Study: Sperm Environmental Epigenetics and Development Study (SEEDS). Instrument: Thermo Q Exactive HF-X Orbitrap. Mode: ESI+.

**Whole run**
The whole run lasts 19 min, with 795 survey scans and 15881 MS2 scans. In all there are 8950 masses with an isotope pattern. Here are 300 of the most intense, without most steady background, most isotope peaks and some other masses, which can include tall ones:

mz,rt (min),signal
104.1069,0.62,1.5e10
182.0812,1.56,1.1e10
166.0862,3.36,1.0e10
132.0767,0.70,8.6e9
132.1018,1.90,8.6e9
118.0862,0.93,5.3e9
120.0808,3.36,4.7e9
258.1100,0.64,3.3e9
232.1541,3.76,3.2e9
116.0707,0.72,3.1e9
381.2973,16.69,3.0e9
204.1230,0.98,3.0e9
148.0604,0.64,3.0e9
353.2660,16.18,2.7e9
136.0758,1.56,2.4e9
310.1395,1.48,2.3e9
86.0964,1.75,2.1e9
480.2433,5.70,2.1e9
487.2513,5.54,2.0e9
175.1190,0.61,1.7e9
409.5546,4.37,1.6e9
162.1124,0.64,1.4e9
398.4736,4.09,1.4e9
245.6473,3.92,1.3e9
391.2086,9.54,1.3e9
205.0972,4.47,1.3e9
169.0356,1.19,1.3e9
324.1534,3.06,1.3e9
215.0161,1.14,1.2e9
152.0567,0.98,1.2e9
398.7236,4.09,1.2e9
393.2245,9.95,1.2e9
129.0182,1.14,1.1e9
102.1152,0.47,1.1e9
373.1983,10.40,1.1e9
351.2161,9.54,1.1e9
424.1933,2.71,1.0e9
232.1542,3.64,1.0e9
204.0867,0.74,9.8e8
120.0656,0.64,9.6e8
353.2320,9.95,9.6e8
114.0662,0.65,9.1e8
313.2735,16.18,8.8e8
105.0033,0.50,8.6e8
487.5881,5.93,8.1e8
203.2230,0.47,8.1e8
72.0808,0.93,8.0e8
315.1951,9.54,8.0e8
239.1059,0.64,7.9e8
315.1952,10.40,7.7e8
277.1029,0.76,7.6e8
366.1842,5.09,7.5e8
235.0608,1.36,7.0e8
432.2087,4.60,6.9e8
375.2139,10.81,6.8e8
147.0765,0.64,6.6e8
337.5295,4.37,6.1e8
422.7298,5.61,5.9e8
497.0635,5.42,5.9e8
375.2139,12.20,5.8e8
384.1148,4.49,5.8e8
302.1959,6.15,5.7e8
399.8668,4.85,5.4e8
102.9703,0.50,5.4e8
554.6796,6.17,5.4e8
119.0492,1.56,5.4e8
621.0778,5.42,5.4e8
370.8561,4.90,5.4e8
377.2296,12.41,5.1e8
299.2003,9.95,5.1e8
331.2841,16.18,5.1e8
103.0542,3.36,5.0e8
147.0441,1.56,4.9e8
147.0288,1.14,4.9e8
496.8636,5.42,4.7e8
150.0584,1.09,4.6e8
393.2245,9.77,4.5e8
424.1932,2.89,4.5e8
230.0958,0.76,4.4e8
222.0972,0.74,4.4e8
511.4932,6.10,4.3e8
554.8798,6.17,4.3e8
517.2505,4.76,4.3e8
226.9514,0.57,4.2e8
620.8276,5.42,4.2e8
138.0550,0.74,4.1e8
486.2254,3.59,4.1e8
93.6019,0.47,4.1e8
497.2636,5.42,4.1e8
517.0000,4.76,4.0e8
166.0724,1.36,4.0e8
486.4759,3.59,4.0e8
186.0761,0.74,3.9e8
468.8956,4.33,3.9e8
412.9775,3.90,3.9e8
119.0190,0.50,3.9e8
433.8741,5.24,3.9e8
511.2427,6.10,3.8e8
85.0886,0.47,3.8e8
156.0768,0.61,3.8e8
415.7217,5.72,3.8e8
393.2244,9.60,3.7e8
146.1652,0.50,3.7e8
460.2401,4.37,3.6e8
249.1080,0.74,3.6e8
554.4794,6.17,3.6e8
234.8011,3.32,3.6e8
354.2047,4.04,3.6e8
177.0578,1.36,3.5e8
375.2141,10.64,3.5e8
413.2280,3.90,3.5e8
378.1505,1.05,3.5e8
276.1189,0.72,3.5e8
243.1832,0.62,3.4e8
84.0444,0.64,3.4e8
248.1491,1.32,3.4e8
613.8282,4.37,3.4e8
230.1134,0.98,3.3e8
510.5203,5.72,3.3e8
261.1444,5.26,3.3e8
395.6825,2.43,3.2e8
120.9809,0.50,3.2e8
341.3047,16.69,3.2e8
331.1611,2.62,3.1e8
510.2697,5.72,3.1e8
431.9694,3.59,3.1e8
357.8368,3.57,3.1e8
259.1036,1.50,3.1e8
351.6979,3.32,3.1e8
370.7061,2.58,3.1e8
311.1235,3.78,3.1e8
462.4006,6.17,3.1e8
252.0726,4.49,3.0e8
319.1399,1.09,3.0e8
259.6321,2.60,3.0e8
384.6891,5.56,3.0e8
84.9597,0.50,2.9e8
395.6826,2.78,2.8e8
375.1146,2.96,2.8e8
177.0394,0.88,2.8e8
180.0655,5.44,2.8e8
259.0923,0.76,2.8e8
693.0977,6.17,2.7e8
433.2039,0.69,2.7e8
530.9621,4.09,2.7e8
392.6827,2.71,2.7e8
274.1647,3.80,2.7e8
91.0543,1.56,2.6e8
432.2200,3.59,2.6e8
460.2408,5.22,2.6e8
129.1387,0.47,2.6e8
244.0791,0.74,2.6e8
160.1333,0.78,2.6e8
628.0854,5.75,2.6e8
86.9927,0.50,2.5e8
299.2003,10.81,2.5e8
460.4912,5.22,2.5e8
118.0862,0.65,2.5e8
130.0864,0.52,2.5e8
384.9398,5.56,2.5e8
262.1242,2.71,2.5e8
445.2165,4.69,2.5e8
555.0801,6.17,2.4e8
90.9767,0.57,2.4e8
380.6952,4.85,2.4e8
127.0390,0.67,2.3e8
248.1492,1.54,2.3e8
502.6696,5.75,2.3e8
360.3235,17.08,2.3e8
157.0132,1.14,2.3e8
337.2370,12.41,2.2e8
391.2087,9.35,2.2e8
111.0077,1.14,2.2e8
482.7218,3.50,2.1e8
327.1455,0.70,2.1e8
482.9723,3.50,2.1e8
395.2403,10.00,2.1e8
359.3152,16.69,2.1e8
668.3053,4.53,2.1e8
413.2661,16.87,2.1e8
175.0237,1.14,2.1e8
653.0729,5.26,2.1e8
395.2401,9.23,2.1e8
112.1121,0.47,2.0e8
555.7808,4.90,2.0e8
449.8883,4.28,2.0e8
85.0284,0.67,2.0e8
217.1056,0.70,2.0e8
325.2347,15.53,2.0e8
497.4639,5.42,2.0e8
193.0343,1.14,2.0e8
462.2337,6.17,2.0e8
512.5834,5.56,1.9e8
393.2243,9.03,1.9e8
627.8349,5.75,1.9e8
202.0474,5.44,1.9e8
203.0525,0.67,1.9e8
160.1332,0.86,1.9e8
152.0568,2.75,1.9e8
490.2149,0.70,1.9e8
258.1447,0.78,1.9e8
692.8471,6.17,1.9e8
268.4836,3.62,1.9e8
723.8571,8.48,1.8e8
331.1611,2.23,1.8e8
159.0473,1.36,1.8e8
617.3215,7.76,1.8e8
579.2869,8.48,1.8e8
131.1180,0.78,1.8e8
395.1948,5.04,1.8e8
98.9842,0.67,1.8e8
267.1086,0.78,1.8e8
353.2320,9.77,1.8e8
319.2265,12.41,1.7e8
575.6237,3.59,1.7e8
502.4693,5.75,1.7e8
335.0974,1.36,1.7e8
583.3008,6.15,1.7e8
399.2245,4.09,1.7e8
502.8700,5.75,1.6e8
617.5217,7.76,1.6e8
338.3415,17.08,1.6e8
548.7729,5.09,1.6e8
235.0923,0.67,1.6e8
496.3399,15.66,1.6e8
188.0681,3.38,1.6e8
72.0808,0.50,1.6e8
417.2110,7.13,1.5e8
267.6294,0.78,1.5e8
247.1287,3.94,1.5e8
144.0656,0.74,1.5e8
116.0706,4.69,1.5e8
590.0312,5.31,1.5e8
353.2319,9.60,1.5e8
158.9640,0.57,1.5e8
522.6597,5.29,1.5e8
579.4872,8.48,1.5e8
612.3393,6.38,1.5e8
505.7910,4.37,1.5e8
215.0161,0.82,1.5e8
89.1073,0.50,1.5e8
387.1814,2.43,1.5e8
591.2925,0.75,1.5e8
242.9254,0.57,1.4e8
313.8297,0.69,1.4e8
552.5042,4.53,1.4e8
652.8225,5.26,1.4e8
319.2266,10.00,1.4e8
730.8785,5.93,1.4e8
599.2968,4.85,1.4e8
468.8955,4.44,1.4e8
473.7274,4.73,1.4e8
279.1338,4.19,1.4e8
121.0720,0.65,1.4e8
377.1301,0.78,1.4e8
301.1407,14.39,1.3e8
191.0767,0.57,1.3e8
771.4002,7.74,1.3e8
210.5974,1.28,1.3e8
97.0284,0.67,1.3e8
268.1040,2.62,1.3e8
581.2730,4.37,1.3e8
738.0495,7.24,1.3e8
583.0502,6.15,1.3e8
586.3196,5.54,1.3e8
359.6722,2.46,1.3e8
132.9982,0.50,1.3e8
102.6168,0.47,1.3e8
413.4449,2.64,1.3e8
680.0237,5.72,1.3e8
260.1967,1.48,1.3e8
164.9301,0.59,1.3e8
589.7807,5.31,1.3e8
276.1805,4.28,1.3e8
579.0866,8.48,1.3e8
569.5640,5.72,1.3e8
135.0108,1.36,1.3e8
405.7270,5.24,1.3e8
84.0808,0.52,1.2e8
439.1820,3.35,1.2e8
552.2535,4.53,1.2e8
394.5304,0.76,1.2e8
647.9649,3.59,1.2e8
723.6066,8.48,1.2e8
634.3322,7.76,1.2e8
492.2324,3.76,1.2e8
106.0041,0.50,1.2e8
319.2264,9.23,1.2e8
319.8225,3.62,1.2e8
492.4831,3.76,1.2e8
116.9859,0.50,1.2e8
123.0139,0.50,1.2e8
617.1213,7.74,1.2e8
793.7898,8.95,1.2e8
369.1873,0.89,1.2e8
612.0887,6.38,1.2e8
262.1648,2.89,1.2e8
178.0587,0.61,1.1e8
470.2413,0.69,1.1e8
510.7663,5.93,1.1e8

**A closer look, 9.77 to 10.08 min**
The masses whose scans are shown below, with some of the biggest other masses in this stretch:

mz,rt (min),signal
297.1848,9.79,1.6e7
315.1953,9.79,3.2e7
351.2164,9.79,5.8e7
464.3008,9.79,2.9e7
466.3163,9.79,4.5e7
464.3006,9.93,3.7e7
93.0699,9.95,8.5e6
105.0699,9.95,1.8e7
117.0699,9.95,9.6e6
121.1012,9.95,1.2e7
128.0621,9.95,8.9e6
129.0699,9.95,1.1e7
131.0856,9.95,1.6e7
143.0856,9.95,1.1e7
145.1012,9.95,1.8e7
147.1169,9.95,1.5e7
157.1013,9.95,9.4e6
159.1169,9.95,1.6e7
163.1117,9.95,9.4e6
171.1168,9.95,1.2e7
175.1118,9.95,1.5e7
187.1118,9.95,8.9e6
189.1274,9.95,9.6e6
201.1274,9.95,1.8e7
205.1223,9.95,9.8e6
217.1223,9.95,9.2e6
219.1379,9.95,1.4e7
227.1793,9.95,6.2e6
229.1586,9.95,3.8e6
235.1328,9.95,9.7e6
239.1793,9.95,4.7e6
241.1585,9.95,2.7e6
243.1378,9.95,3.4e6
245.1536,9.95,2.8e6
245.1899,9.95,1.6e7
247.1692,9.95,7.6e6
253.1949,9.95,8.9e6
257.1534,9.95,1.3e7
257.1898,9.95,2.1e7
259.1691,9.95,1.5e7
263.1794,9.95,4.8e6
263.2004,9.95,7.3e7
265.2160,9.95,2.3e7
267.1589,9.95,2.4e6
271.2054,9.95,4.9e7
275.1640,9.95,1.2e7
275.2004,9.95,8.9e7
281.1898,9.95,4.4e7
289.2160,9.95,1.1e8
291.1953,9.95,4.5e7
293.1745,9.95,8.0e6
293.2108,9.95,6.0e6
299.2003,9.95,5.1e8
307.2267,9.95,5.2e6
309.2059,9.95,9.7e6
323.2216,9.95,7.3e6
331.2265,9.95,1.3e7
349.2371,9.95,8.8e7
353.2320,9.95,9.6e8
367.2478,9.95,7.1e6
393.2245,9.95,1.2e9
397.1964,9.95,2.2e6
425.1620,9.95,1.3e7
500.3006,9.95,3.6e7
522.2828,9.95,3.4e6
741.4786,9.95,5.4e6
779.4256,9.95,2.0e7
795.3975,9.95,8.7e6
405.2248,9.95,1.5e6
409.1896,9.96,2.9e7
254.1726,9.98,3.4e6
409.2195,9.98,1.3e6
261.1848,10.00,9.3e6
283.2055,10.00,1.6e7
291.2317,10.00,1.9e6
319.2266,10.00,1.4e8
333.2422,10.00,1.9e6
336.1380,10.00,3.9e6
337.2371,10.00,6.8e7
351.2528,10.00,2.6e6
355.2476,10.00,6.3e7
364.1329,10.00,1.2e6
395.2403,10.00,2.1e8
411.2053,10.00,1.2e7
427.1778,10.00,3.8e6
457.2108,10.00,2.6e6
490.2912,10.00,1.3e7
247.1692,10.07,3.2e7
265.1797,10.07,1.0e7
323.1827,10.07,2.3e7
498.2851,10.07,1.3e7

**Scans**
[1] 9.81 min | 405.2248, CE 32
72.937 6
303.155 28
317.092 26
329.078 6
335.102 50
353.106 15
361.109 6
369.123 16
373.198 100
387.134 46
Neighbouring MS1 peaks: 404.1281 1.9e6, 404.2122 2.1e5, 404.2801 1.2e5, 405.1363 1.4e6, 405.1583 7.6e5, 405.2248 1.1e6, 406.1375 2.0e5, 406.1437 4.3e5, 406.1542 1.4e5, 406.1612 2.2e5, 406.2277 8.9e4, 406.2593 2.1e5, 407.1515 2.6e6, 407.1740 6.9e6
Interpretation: Best ion formula, uncertain: C21H34NaO6+. The spectrum may be mixed.

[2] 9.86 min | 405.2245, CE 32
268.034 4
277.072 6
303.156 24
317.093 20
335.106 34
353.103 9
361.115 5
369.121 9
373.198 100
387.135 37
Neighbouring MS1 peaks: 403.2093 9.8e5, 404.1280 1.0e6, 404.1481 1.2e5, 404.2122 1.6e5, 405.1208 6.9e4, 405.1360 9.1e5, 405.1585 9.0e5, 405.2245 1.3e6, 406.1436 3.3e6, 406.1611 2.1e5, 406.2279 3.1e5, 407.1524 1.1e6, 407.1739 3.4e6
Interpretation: Best ion formula, uncertain: C21H34NaO6+. The spectrum may be mixed.
Fragment ions:
- 373.198 C20H30NaO5+ (CH4O lost)
- 303.156 C16H24NaO4+

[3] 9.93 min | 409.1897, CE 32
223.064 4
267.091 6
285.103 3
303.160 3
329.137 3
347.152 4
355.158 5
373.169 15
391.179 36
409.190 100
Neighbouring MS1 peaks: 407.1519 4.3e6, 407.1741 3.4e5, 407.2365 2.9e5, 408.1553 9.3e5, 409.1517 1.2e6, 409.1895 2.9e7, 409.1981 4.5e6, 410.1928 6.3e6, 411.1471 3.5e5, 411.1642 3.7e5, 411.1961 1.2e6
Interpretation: Reads as metal adduct ion.

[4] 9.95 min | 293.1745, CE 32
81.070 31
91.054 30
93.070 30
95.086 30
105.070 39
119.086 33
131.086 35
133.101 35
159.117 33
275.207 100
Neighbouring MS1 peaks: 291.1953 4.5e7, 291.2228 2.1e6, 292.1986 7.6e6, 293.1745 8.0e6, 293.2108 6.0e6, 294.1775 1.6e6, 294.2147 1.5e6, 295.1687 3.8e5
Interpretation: Ion formula C17H25O4+; adduct and structure open.
Fragment ions:
- 159.117 C12H15+
- 133.101 C10H13+
- 131.086 C10H11+
- 119.086 C9H11+
- 105.070 C8H9+
- 95.086 C7H11+
- 93.070 C7H9+
- 91.054 C7H7+
- 81.070 C6H9+

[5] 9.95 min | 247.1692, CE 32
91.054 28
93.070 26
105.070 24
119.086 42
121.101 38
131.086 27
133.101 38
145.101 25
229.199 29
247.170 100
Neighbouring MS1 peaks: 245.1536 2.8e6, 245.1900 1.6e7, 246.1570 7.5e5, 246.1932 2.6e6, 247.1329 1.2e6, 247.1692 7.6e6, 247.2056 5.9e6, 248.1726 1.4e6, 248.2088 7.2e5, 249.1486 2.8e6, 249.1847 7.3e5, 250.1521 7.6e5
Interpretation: Ion formula C16H23O2+; adduct and structure open.
Fragment ions:
- 247.170 C16H23O2+ (precursor)
- 145.101 C11H13+
- 133.101 C10H13+
- 131.086 C10H11+
- 121.101 C9H13+
- 119.086 C9H11+
- 105.070 C8H9+
- 93.070 C7H9+
- 91.054 C7H7+

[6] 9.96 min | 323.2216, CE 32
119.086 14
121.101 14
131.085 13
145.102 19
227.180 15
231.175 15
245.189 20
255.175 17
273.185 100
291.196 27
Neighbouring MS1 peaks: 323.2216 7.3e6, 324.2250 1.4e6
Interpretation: Ion formula C19H31O4+; adduct and structure open.
Fragment ions:
- 291.196 C18H27O3+ (CH4O lost)
- 273.185 C18H25O2+
- 255.175 C18H23O+
- 245.189 C17H25O+ (C2H6O3 lost)
- 231.175 C16H23O+ (C3H8O3 lost)
- 227.180 C17H23+
- 145.102 C11H13+
- 131.085 C10H11+
- 121.101 C9H13+
- 119.086 C9H11+

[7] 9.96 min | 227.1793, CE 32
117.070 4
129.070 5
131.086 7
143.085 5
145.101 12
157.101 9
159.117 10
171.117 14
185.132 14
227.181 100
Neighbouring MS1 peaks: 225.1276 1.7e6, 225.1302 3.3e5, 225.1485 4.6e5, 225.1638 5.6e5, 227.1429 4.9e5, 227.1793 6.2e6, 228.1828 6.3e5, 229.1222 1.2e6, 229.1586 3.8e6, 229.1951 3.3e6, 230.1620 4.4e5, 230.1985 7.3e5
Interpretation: Appears at about the same time as scan 6, whose fragments include this mass, so it may be a piece formed before the scan. Going by this scan only: Ion formula C17H23+; adduct and structure open.
Fragment ions:
- 227.181 C17H23+ (precursor)
- 185.132 C14H17+ (C3H6 lost)
- 171.117 C13H15+ (C4H8 lost)
- 159.117 C12H15+ (C5H8 lost)
- 157.101 C12H13+ (C5H10 lost)
- 145.101 C11H13+ (C6H10 lost)
- 143.085 C11H11+ (C6H12 lost)
- 131.086 C10H11+ (C7H12 lost)
- 129.070 C10H9+ (C7H14 lost)
- 117.070 C9H9+

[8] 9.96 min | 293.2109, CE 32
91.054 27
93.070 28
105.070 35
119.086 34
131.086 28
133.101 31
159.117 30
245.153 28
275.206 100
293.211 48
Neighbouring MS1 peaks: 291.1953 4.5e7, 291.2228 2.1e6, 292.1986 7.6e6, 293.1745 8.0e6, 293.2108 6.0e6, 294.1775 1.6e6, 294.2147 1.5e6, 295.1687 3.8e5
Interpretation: Ion C18H29O3+, likely [M+H]+ of C18H28O3; structure open. The spectrum may be mixed.
Fragment ions:
- 293.211 C18H29O3+ (precursor)
- 245.153 C16H21O2+
- 159.117 C12H15+
- 133.101 C10H13+
- 131.086 C10H11+
- 119.086 C9H11+
- 105.070 C8H9+
- 93.070 C7H9+
- 91.054 C7H7+

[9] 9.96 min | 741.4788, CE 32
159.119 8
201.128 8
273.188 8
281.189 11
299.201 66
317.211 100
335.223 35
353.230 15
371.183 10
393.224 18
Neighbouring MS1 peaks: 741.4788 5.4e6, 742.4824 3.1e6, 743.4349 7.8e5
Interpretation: Best ion formula, uncertain: C40H69O12+.
Candidates for C20H34O6 [2M+H]+, with the chance of each:
- 19R-Hydroxy-PGE1, CC(O)CCCC(O)C=CC1C(O)CC(=O)C1CCCCCCC(=O)O: 0.12
- something else: 0.88
Fragment ions:
- 335.223 C20H31O4+
- 317.211 C20H29O3+
- 299.201 C20H27O2+
- 281.189 C20H25O+
- 201.128 C14H17O+

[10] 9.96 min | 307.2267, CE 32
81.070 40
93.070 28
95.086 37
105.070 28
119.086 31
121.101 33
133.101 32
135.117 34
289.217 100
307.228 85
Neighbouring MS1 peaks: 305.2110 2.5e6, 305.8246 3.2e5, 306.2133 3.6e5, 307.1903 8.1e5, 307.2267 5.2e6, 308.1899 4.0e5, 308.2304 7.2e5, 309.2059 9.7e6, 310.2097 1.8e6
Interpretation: Ion formula C19H31O3+; adduct and structure open.
Fragment ions:
- 307.228 C19H31O3+ (precursor)
- 289.217 C19H29O2+ (H2O lost)
- 135.117 C10H15+
- 133.101 C10H13+
- 121.101 C9H13+
- 119.086 C9H11+
- 105.070 C8H9+
- 95.086 C7H11+
- 93.070 C7H9+
- 81.070 C6H9+

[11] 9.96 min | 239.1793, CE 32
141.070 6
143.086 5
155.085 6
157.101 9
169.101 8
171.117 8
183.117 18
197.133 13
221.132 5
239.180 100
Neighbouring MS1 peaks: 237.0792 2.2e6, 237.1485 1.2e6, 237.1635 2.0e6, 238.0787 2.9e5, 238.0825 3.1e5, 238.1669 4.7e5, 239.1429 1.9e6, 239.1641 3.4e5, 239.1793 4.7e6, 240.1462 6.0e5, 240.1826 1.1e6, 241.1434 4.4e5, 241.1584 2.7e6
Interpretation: Ion formula C18H23+; adduct and structure open.
Fragment ions:
- 239.180 C18H23+ (precursor)
- 197.133 C15H17+ (C3H6 lost)
- 183.117 C14H15+ (C4H8 lost)
- 171.117 C13H15+ (C5H8 lost)
- 169.101 C13H13+ (C5H10 lost)
- 157.101 C12H13+ (C6H10 lost)
- 155.085 C12H11+ (C6H12 lost)
- 143.086 C11H11+ (C7H12 lost)
- 141.070 C11H9+ (C7H14 lost)

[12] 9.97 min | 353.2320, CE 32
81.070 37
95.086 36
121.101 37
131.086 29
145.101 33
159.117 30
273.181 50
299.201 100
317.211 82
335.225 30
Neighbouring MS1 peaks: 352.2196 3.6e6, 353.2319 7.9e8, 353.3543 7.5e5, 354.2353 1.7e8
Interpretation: Ion formula C20H33O5+; adduct and structure open.
Fragment ions:
- 317.211 C20H29O3+ (2 H2O lost)
- 299.201 C20H27O2+ (3 H2O lost)
- 159.117 C12H15+
- 145.101 C11H13+
- 131.086 C10H11+
- 121.101 C9H13+
- 95.086 C7H11+
- 81.070 C6H9+

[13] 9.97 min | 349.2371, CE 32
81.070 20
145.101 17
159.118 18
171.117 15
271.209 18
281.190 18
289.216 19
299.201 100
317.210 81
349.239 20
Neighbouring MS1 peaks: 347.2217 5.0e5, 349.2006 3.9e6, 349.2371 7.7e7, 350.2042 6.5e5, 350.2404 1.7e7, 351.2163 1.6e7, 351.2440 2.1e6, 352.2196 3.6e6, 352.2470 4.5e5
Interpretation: Ion formula C21H33O4+; adduct and structure open.
Fragment ions:
- 349.239 C21H33O4+ (precursor)
- 317.210 C20H29O3+ (CH4O lost)
- 299.201 C20H27O2+
- 289.216 C19H29O2+ (C2H4O2 lost)
- 281.190 C20H25O+
- 171.117 C13H15+
- 159.118 C12H15+
- 145.101 C11H13+
- 81.070 C6H9+

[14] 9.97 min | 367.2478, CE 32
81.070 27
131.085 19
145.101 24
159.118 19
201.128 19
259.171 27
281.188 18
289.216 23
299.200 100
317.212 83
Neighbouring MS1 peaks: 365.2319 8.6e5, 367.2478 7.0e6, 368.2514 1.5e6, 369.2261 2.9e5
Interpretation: Ion formula C21H35O5+; adduct and structure open.
Fragment ions:
- 317.212 C20H29O3+
- 299.200 C20H27O2+
- 289.216 C19H29O2+ (C2H6O3 lost)
- 201.128 C14H17O+
- 145.101 C11H13+
- 131.085 C10H11+
- 81.070 C6H9+

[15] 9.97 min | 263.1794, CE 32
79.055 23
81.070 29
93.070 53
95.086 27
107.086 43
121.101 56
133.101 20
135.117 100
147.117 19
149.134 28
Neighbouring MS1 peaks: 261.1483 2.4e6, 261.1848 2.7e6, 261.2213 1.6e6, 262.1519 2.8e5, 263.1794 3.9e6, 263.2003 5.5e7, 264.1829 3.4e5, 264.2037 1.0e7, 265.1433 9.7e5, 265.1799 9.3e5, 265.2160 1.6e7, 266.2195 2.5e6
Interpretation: Ion formula C20H23+; adduct and structure open. Another ion of the same compound would help confirm this.
Fragment ions:
- 147.117 C11H15+
- 135.117 C10H15+
- 133.101 C10H13+
- 121.101 C9H13+
- 107.086 C8H11+
- 95.086 C7H11+
- 93.070 C7H9+
- 81.070 C6H9+
- 79.055 C6H7+

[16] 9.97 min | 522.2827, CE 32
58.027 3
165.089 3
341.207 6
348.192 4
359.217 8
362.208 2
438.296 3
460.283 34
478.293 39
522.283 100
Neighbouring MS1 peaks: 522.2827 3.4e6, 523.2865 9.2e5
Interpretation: Ion C29H41NNaO6+, likely [M+Na]+ of C29H41NO6; structure open.
Fragment ions:
- 522.283 C29H41NNaO6+ (precursor)
- 478.293 C28H41NNaO4+ (CO2 lost)
- 460.283 C28H39NNaO3+ (CH2O3 lost)
- 165.089 C8H14NaO2+

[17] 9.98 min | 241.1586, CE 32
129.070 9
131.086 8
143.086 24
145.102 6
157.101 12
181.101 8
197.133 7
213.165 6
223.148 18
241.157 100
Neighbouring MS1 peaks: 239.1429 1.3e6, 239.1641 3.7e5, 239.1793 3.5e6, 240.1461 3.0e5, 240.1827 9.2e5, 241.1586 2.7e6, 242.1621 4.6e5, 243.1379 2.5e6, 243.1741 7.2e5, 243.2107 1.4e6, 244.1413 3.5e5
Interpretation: Ion formula C17H21O+; adduct and structure open.
Fragment ions:
- 241.157 C17H21O+ (precursor)
- 223.148 C17H19+ (H2O lost)
- 197.133 C15H17+ (C2H4O lost)
- 181.101 C14H13+ (C3H8O lost)
- 157.101 C12H13+ (C5H8O lost)
- 145.102 C11H13+ (C6H8O lost)
- 143.086 C11H11+ (C6H10O lost)
- 131.086 C10H11+
- 129.070 C10H9+

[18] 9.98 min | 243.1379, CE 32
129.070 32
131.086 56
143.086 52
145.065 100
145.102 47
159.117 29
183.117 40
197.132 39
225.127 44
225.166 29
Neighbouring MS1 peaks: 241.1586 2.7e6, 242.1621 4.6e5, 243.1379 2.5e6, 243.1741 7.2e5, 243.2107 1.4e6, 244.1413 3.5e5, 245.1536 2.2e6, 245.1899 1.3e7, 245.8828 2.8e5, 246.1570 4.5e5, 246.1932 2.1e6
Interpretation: Losses from the precursor: H2O to 225.127, CH2O2 to 197.132, C2H4O2 to 183.117. Fragments with one fitting formula: 159.117 C12H15+, 145.102 C11H13+, 143.086 C11H11+, 131.086 C10H11+, 129.070 C10H9+. Formula: undetermined. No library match.

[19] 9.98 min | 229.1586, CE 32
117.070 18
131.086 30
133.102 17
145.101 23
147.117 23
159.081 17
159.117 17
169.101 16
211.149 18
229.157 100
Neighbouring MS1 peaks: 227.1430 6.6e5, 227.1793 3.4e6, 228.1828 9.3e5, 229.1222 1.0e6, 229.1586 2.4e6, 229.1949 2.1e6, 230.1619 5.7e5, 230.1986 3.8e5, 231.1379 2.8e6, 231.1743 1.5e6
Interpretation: Losses from the precursor: H2O to 211.149. Fragments with one fitting formula: 169.101 C13H13+, 159.117 C12H15+, 147.117 C11H15+, 145.101 C11H13+, 133.102 C10H13+, 131.086 C10H11+, 117.070 C9H9+. Formula: undetermined. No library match. The spectrum may be mixed.

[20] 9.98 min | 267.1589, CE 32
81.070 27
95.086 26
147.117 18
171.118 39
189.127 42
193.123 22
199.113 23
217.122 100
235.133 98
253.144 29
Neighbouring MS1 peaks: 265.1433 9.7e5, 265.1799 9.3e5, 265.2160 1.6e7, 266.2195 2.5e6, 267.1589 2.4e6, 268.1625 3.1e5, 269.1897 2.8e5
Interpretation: Ion formula C15H23O4+; adduct and structure open.
Fragment ions:
- 253.144 C14H21O4+ (CH2 lost)
- 235.133 C14H19O3+ (CH4O lost)
- 217.122 C14H17O2+
- 193.123 C12H17O2+ (C3H6O2 lost)
- 189.127 C13H17O+ (C2H6O3 lost)
- 147.117 C11H15+
- 95.086 C7H11+
- 81.070 C6H9+

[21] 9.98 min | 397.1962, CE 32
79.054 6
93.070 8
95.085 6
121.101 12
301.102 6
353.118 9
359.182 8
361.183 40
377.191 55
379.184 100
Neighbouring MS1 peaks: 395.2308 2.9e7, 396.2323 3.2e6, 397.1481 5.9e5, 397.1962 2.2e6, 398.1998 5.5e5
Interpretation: Losses from the precursor: HF to 377.191. Fragments with one fitting formula: 121.101 C9H13+, 95.085 C7H11+, 93.070 C7H9+, 79.054 C6H7+. Formula: undetermined. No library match.

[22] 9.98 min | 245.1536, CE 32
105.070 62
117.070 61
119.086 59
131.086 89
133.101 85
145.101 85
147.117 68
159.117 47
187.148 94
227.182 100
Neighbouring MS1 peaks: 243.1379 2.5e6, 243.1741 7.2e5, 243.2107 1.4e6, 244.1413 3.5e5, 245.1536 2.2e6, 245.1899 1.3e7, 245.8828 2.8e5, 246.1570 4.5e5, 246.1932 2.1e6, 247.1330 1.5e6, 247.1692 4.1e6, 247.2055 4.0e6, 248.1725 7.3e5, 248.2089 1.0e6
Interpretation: Ion formula C16H21O2+; adduct and structure open. The spectrum may be mixed.
Fragment ions:
- 187.148 C14H19+ (C2H2O2 lost)
- 159.117 C12H15+ (C4H6O2 lost)
- 147.117 C11H15+ (C5H6O2 lost)
- 145.101 C11H13+
- 133.101 C10H13+
- 131.086 C10H11+
- 119.086 C9H11+
- 117.070 C9H9+
- 105.070 C8H9+

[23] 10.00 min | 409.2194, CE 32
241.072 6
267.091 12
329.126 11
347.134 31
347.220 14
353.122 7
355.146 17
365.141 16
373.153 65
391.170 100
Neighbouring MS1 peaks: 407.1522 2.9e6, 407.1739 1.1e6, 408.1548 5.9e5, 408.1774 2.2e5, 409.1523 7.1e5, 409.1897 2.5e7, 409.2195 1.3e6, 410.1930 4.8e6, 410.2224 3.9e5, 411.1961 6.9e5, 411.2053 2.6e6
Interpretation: Best ion formula, uncertain: C20H34NaO7+. Another ion of the same compound would help confirm this. The spectrum may be mixed.

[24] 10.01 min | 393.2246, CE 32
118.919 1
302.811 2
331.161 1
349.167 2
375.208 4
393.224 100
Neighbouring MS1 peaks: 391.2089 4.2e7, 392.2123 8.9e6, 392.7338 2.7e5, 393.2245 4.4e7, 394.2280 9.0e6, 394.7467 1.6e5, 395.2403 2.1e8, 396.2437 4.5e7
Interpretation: Best ion formula, uncertain: C20H34NaO6+.

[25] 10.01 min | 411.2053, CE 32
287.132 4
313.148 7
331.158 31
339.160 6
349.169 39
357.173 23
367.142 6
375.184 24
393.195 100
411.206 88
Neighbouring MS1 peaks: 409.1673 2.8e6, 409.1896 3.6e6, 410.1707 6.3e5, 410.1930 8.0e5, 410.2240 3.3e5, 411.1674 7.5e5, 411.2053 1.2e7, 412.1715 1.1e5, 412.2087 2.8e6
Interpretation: Losses from the precursor: H2O to 393.195, 2 H2O to 375.184, 3 H2O to 357.173. Formula: undetermined. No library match.

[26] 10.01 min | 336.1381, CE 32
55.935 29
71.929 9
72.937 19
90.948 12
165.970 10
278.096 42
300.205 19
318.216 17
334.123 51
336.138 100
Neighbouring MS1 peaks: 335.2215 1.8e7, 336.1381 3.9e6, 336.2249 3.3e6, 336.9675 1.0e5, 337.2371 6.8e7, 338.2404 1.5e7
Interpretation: Probably not a sample metabolite as such: iron adduct ion, FeC17H28O3+.

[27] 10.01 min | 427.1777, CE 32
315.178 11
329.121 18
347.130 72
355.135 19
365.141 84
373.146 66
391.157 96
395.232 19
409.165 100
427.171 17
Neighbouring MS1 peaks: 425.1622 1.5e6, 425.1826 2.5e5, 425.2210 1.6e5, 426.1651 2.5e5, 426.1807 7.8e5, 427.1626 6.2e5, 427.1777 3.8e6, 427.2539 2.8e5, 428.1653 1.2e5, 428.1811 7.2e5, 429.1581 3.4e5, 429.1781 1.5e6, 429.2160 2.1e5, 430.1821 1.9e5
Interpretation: Losses from the precursor: 2 H2O to 391.157, 3 H2O to 373.146. Formula: undetermined. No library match.

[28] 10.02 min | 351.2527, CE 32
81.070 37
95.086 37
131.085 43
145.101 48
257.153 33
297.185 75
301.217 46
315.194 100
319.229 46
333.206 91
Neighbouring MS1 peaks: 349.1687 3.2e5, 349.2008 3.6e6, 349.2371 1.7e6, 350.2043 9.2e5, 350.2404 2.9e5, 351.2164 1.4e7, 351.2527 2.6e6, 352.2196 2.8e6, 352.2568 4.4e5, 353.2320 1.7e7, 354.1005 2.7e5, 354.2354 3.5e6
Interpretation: Best ion formula, uncertain: C21H35O4+. The spectrum may be mixed.
Fragment ions:
- 301.217 C20H29O2+
- 145.101 C11H13+
- 131.085 C10H11+
- 95.086 C7H11+
- 81.070 C6H9+

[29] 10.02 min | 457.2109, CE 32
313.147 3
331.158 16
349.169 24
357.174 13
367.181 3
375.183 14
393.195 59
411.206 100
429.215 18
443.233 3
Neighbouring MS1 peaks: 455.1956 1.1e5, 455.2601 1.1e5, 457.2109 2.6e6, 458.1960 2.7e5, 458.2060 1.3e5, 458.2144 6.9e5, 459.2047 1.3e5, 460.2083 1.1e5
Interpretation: Losses from the precursor: CH2O2 to 411.206, CH2O2 + H2O to 393.195. Formula candidates: C20H33N4O6S+, score 0.25; C19H37O10S+, score 0.10. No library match.

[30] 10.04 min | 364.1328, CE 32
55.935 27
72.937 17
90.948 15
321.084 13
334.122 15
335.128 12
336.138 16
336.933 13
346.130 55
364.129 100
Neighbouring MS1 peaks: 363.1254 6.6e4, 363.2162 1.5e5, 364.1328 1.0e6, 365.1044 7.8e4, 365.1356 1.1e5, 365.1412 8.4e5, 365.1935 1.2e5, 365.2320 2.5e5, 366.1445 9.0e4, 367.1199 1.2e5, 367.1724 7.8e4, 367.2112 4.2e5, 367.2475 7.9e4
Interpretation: Losses from the precursor: CO to 336.138, CH2O to 334.122. Formula: undetermined. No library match.

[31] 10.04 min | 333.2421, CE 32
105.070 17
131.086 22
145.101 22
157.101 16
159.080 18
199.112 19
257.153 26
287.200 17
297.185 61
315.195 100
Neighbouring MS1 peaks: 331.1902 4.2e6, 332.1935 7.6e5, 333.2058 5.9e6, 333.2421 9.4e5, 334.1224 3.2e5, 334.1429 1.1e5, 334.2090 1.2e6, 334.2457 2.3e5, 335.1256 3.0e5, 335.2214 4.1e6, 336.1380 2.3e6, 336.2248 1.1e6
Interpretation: Best ion formula, uncertain: C21H33O3+. The spectrum may be mixed.
Fragment ions:
- 287.200 C19H27O2+ (C2H6O lost)
- 159.080 C11H11O+
- 157.101 C12H13+
- 145.101 C11H13+
- 131.086 C10H11+
- 105.070 C8H9+

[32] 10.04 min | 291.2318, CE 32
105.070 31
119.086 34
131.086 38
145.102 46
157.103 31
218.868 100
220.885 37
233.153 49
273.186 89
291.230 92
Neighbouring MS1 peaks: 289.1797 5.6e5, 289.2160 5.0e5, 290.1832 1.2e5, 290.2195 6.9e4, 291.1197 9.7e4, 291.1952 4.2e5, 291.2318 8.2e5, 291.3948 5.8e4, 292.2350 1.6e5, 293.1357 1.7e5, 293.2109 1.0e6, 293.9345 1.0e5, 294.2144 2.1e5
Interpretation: Fragments with one fitting formula: 145.102 C11H13+, 105.070 C8H9+. Formula: undetermined. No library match.

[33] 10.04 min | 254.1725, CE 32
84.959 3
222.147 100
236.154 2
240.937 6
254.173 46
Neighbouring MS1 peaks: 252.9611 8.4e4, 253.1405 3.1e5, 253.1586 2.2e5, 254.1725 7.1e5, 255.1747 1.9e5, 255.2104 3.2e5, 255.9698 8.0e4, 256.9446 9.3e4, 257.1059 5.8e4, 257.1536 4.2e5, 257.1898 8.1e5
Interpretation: Best ion formula, uncertain: C12H25NNaO3+. A better scan would help confirm this.
Fragment ions:
- 254.173 C12H25NNaO3+ (precursor)
- 222.147 C11H21NNaO2+ (CH4O lost)

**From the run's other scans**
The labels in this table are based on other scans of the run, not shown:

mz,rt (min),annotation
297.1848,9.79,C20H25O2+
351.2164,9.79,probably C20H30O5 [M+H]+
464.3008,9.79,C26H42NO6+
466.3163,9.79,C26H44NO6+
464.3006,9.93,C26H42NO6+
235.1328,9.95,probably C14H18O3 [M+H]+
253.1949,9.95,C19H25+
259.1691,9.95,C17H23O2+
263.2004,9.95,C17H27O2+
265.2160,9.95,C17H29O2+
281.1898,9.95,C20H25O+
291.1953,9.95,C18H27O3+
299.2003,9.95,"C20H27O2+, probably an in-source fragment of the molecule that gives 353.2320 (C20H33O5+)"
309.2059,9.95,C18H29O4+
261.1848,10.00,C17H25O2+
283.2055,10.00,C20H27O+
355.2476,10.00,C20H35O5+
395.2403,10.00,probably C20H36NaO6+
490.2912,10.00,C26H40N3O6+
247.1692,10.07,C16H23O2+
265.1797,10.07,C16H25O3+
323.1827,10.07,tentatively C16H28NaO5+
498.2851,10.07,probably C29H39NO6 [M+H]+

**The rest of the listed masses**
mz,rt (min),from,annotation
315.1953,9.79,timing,probably [M+H-2H2O]+ of the molecule that gives 351.2164 (C20H30O5)
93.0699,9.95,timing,probably an in-source fragment of the molecule that gives 307.2267 (C19H30O3)
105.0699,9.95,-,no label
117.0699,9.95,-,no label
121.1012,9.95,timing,probably an in-source fragment of the molecule that gives 353.2320 (C20H33O5+)
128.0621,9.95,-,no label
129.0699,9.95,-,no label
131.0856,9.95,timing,probably an in-source fragment of the molecule that gives 353.2320 (C20H33O5+)
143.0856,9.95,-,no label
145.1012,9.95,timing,probably an in-source fragment of the molecule that gives 353.2320 (C20H33O5+)
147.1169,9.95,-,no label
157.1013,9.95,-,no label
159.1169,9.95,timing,probably an in-source fragment of the molecule that gives 353.2320 (C20H33O5+)
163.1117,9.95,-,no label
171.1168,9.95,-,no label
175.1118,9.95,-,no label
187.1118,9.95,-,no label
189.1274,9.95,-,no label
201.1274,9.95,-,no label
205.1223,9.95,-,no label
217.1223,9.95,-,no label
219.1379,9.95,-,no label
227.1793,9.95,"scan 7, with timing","C17H23+, probably an in-source fragment of the molecule that gives 323.2216 (C19H31O4+)"
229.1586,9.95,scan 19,no label
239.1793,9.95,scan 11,C18H23+
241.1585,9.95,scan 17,C17H21O+
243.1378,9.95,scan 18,no label
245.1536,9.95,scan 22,C16H21O2+ (the spectrum may be mixed)
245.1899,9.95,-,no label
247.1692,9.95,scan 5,C16H23O2+
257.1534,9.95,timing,probably [M+H-2H2O]+ of the molecule that gives 293.1745 (C17H24O4)
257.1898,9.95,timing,probably [M+H-2H2O]+ of the molecule that gives 293.2108 (C18H28O3)
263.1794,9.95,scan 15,probably C20H23+
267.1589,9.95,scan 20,C15H23O4+
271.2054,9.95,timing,probably [M+H-2H2O]+ of the molecule that gives 307.2267 (C19H30O3)
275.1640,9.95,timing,probably [M+H-H2O]+ of the molecule that gives 293.1745 (C17H24O4)
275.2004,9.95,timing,probably [M+H-H2O]+ of the molecule that gives 293.2108 (C18H28O3)
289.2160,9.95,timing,probably [M+H-H2O]+ of the molecule that gives 307.2267 (C19H30O3)
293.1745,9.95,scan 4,"C17H25O4+, which with 275.1640 and 257.1534 fits [M+H]+ of C17H24O4"
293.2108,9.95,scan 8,probably C18H28O3 [M+H]+ (the spectrum may be mixed)
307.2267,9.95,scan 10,"C19H31O3+, which with 289.2160, 271.2054 and 93.0699 fits [M+H]+ of C19H30O3"
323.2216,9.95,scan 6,C19H31O4+
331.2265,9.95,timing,probably [M+H-2H2O]+ of the molecule that gives 367.2478 (C21H34O5)
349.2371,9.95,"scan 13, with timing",probably [M+H-H2O]+ of the molecule that gives 367.2478 (C21H34O5)
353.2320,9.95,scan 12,C20H33O5+
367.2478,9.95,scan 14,"C21H35O5+, which with 349.2371 and 331.2265 fits [M+H]+ of C21H34O5"
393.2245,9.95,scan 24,tentatively C20H34NaO6+
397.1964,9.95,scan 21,no label
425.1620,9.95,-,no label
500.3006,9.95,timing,probably [M+H]+ of the molecule that gives 522.2828 (C29H41NO6)
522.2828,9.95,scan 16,probably C29H41NO6 [M+Na]+
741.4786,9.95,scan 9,tentatively C40H69O12+
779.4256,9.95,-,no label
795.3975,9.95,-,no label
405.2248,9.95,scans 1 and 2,tentatively C21H34NaO6+ (the spectrum may be mixed)
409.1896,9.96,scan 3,probably a metal adduct ion
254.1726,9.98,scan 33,tentatively C12H25NNaO3+
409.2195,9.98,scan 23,tentatively C20H34NaO7+ (the spectrum may be mixed)
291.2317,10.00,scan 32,no label
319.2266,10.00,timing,probably [M+H-2H2O]+ of the molecule that gives 355.2476 (C20H34O5)
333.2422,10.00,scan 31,tentatively C21H33O3+ (the spectrum may be mixed)
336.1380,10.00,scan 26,probably an iron adduct ion
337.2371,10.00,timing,probably [M+H-H2O]+ of the molecule that gives 355.2476 (C20H34O5)
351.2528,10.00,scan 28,tentatively C21H35O4+ (the spectrum may be mixed)
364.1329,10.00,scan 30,no label
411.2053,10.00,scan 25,no label
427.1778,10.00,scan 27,no label
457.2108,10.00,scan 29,no label

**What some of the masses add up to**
- At 9.79 min, 2 masses probably come from one molecule, C20H30O5: 351.2164 [M+H]+ and 315.1953 [M+H-2H2O]+.
- At 9.95 min, 3 masses probably come from one molecule, C18H28O3: 293.2108 [M+H]+, 275.2004 [M+H-H2O]+ and 257.1898 [M+H-2H2O]+.
- At 9.95 min, 2 masses probably come from one molecule, C29H41NO6: 522.2828 [M+Na]+ and 500.3006 [M+H]+.
- At 9.95 min, 3 masses probably come from one molecule, C17H24O4: 293.1745 [M+H]+, 275.1640 [M+H-H2O]+ and 257.1534 [M+H-2H2O]+.
- At 9.95 min, 3 masses probably come from one molecule, C21H34O5: 367.2478 [M+H]+, 349.2371 [M+H-H2O]+ and 331.2265 [M+H-2H2O]+.
- At 9.95 min, 4 masses probably come from one molecule, C19H30O3: 307.2267 [M+H]+, 289.2160 [M+H-H2O]+, 271.2054 [M+H-2H2O]+ and 93.0699 fragment.
- At 10.00 min, 3 masses probably come from one molecule, C20H34O5: 355.2476 [M+H]+, 337.2371 [M+H-H2O]+ and 319.2266 [M+H-2H2O]+.